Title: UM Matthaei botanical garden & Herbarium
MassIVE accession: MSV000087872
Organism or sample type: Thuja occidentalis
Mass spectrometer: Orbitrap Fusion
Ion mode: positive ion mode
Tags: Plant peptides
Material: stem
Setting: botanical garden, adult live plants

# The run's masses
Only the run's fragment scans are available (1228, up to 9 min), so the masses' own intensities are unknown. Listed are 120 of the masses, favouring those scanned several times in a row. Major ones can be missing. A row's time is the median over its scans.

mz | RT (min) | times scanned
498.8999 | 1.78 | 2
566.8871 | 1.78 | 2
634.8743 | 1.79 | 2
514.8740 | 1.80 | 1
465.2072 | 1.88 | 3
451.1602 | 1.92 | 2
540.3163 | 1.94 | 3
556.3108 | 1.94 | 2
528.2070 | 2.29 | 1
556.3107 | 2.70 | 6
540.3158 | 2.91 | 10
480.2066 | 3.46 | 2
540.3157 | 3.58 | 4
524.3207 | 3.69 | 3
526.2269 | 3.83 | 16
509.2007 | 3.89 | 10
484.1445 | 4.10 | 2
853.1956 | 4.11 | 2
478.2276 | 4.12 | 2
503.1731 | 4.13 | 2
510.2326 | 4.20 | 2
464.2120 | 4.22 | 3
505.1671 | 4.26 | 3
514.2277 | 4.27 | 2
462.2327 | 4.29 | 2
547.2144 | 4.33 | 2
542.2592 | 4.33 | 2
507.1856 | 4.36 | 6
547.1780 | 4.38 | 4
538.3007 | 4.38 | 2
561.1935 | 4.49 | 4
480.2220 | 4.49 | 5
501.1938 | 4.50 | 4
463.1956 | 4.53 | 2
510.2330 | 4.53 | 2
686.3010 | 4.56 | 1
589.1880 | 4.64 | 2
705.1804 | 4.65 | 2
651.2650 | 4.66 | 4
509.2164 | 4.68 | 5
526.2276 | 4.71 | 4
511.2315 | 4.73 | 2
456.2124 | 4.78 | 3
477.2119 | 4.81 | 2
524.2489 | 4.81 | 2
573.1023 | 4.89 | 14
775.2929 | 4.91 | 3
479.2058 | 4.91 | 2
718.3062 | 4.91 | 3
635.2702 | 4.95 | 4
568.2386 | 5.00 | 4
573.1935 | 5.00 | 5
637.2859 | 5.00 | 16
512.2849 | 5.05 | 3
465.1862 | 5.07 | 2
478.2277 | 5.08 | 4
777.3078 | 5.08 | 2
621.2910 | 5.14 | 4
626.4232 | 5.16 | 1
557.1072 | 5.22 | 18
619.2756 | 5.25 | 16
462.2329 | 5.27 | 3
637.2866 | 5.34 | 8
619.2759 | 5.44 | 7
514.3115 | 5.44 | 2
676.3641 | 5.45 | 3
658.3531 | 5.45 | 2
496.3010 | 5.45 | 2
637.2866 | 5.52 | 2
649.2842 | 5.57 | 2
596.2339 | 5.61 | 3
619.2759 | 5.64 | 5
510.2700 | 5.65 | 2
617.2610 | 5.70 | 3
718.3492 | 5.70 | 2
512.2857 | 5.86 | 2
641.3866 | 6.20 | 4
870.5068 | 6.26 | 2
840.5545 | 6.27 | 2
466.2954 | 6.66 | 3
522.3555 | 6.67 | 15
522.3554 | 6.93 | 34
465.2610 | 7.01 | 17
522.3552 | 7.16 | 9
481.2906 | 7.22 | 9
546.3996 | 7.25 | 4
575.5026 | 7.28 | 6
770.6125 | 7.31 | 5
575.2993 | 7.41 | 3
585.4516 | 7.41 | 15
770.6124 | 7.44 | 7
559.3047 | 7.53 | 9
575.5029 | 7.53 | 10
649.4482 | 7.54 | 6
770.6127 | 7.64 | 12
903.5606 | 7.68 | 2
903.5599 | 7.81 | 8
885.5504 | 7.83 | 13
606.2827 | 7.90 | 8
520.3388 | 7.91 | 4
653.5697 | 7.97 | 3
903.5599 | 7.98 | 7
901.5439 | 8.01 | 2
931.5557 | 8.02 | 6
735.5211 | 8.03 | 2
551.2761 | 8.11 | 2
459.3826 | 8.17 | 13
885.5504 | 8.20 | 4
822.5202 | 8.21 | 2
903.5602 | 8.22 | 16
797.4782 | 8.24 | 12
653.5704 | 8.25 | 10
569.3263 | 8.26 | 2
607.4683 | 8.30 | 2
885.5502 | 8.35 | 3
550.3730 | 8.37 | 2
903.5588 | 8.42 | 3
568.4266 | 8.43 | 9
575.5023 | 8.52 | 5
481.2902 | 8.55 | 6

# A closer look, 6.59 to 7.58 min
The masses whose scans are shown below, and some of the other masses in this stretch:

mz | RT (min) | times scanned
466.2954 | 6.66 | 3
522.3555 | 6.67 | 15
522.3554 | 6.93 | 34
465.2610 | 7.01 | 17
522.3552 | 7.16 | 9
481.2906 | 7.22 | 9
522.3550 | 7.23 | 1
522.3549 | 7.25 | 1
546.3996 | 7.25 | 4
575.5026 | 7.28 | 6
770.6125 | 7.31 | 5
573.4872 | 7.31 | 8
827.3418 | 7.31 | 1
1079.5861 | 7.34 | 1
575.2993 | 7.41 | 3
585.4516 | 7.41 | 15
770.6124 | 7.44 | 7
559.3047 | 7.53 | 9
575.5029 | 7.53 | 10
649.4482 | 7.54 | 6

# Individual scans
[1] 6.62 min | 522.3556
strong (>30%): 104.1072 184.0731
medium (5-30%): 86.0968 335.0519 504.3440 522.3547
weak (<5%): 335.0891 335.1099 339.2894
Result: Fragments: 504.3440 C26H51NO6P+, 184.0731 C5H15NO4P+, 104.1072 C5H14NO+. Level 3: LPC 18:1 | C26H52NO7P | [M+H]+.

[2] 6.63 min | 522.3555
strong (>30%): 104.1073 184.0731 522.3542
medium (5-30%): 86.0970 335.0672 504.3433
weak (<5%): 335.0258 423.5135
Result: Fragment formulas: 504.3433 C26H51NO6P+, 184.0731 C5H15NO4P+, 104.1073 C5H14NO+. Fragments are those of a lysophosphatidylcholine. Mass fits LPC 18:1, C26H52NO7P, as [M+H]+. Double-bond position and branching are not determined.

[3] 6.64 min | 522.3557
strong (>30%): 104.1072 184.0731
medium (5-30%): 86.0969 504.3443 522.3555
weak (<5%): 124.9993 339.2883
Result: Level 3: LPC 18:1 | C26H52NO7P | [M+H]+.

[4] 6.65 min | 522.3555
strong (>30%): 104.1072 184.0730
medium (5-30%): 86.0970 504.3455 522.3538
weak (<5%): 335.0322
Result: [M+H]+ of LPC 18:1, C26H52NO7P (rule-based lipid annotation).

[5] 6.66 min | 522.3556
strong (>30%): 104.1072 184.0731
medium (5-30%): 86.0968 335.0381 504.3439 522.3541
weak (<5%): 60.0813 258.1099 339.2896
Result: Assigned product ions: 504.3439 C26H51NO6P+, 184.0731 C5H15NO4P+, 104.1072 C5H14NO+, 86.0968 C5H12N+. lysophosphatidylcholine; LPC 18:1; C26H52NO7P; [M+H]+.

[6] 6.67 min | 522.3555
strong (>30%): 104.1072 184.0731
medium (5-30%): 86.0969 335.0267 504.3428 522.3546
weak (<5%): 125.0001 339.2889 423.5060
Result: Peaks explained: 504.3428 C26H51NO6P+, 184.0731 C5H15NO4P+, 104.1072 C5H14NO+, 86.0969 C5H12N+. Lipid: LPC 18:1 (C26H52NO7P, [M+H]+).

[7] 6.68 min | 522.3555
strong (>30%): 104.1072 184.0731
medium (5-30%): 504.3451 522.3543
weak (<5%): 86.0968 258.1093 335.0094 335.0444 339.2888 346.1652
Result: Fragments are those of a lysophosphatidylcholine. Mass fits LPC 18:1, C26H52NO7P, as [M+H]+.

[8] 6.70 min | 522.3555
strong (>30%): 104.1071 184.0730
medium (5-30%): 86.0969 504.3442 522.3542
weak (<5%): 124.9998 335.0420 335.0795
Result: Fragment formulas: 184.0730 C5H15NO4P+, 104.1071 C5H14NO+. Lipid: LPC 18:1 (C26H52NO7P, [M+H]+).

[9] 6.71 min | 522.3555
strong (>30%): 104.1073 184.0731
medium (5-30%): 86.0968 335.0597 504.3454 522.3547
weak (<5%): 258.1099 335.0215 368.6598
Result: lysophosphatidylcholine; LPC 18:1; C26H52NO7P; [M+H]+.

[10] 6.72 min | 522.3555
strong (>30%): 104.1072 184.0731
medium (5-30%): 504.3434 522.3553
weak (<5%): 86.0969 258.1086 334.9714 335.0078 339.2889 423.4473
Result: Fragment formulas: 184.0731 C5H15NO4P+, 104.1072 C5H14NO+. Level 3: LPC 18:1 | C26H52NO7P | [M+H]+. Double-bond position and branching are not determined.

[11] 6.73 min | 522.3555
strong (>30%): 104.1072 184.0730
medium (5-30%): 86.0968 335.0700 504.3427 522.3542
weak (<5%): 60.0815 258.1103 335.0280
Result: Assigned ions: 184.0730 C5H15NO4P+, 104.1072 C5H14NO+, 86.0968 C5H12N+. Fragments are those of a lysophosphatidylcholine. Mass fits LPC 18:1, C26H52NO7P, as [M+H]+.

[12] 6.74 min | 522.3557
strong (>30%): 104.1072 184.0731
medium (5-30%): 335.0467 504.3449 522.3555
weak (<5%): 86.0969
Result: Level 3: LPC 18:1 | C26H52NO7P | [M+H]+.

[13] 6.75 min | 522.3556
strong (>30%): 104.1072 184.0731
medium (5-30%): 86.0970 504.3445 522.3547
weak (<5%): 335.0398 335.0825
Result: Assigned product ions: 504.3445 C26H51NO6P+, 184.0731 C5H15NO4P+, 104.1072 C5H14NO+. Lipid: LPC 18:1 (C26H52NO7P, [M+H]+). The chain is known only by its carbons and double bonds.

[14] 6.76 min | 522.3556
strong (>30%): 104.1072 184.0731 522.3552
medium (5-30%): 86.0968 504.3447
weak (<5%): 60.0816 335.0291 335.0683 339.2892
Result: Fragments are those of a lysophosphatidylcholine. Mass fits LPC 18:1, C26H52NO7P, as [M+H]+. Double-bond position and branching are not determined.

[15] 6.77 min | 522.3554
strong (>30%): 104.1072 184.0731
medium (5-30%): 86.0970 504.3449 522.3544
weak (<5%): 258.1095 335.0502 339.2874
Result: lysophosphatidylcholine; LPC 18:1; C26H52NO7P; [M+H]+.

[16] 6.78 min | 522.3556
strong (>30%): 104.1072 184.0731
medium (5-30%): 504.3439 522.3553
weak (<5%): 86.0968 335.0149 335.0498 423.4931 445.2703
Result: Lipid: LPC 18:1 (C26H52NO7P, [M+H]+). The chain is known only by its carbons and double bonds.

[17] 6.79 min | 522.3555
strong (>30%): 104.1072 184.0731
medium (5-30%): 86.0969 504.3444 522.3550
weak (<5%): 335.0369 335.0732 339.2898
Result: Level 3: LPC 18:1 | C26H52NO7P | [M+H]+.

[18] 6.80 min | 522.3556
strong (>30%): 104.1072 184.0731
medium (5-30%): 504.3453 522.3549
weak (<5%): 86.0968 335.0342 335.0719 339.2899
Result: Level 3: LPC 18:1 | C26H52NO7P | [M+H]+.

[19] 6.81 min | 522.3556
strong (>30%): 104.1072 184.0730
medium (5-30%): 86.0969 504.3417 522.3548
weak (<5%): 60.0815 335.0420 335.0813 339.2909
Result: Lipid: LPC 18:1 (C26H52NO7P, [M+H]+).

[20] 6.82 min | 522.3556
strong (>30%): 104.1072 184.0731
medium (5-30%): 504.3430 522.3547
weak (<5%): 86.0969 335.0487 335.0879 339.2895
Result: Assigned product ions: 184.0731 C5H15NO4P+, 104.1072 C5H14NO+. LPC 18:1, C26H52NO7P, [M+H]+; lysophosphatidylcholine by its class-specific fragments.

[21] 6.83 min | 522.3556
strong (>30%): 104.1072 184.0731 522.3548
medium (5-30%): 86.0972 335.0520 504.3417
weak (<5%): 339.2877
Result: Fragments are those of a lysophosphatidylcholine. Mass fits LPC 18:1, C26H52NO7P, as [M+H]+.

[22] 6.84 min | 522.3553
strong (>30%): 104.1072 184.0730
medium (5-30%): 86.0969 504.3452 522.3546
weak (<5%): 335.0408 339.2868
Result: Assigned product ions: 504.3452 C26H51NO6P+, 184.0730 C5H15NO4P+, 104.1072 C5H14NO+. Fragments are those of a lysophosphatidylcholine. Mass fits LPC 18:1, C26H52NO7P, as [M+H]+.

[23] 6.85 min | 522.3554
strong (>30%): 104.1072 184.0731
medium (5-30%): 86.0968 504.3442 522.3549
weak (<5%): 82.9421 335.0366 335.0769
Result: LPC 18:1, C26H52NO7P, [M+H]+; lysophosphatidylcholine by its class-specific fragments.

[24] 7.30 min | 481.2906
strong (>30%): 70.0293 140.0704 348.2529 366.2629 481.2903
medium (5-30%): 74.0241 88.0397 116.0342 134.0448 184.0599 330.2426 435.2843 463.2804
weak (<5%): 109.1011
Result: The ion is C25H41N2O7+. (p = 0.94)

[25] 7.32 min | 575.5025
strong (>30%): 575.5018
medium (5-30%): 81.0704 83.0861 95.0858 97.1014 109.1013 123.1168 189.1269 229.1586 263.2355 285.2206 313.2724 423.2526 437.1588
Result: C37H67O4+; most likely C37H68O5 as [M+H-H2O]+. No structure assigned. (p = 0.89) Likely class: Glycerolipids. A better scan would help confirm this.

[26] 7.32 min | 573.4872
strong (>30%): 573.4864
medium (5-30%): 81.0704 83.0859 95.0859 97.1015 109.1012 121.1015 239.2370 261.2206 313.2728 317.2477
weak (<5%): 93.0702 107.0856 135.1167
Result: Assigned ions: 313.2728 C19H37O3+, 109.1012 C8H13+, 97.1015 C7H13+, 95.0859 C7H11+, 83.0859 C6H11+, 81.0704 C6H9+. Best ion formula, uncertain: C37H65O4+. (p = 0.81)

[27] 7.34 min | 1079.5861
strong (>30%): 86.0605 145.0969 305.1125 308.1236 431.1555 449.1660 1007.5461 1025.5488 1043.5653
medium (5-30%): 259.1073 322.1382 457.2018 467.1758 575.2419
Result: Neutral losses: H4O2 (two waters) to 1043.5653. Tentative: Pneumocandin A0 (C51H82N8O17, [M+H]+), CCC(C)CC(C)CCCCCCCCC(=O)NC1CC(O)C(O)NC(=O)C2C(O)C(C)CN2C(=O)C(C(O)CC(N)=O)NC(=O)C(C(O)C(O)c2ccc(O)cc2)NC(=O)C2CC(O)CN2C(=O)C(C(C)O)NC1=O, or a close isomer. Branching and double-bond position are not determined by this spectrum.

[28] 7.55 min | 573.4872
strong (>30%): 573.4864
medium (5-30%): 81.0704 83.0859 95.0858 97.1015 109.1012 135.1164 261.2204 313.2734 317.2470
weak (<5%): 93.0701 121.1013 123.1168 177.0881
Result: Best ion formula, uncertain: C37H65O4+.

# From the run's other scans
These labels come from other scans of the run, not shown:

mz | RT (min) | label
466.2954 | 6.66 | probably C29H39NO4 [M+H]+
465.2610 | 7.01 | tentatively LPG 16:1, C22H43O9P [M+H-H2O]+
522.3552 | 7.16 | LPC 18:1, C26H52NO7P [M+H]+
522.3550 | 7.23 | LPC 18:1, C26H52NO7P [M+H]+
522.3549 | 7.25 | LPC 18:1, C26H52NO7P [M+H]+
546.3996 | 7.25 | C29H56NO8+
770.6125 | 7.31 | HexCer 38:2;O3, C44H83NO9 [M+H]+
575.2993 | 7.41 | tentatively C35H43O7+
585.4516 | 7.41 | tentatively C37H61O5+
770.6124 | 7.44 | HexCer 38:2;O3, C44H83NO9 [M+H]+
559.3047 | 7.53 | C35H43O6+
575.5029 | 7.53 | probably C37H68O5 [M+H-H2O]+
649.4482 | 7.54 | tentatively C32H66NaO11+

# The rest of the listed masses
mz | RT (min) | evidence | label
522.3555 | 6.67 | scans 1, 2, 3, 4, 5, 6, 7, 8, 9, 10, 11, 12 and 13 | LPC 18:1, C26H52NO7P [M+H]+
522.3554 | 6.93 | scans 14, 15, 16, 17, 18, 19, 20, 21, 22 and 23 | LPC 18:1, C26H52NO7P [M+H]+
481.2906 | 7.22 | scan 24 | C25H41N2O7+
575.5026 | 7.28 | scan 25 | probably C37H68O5 [M+H-H2O]+
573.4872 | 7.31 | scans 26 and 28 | tentatively C37H65O4+
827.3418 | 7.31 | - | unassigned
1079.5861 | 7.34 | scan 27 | tentatively Pneumocandin A0 or an isomer, C51H82N8O17 [M+H]+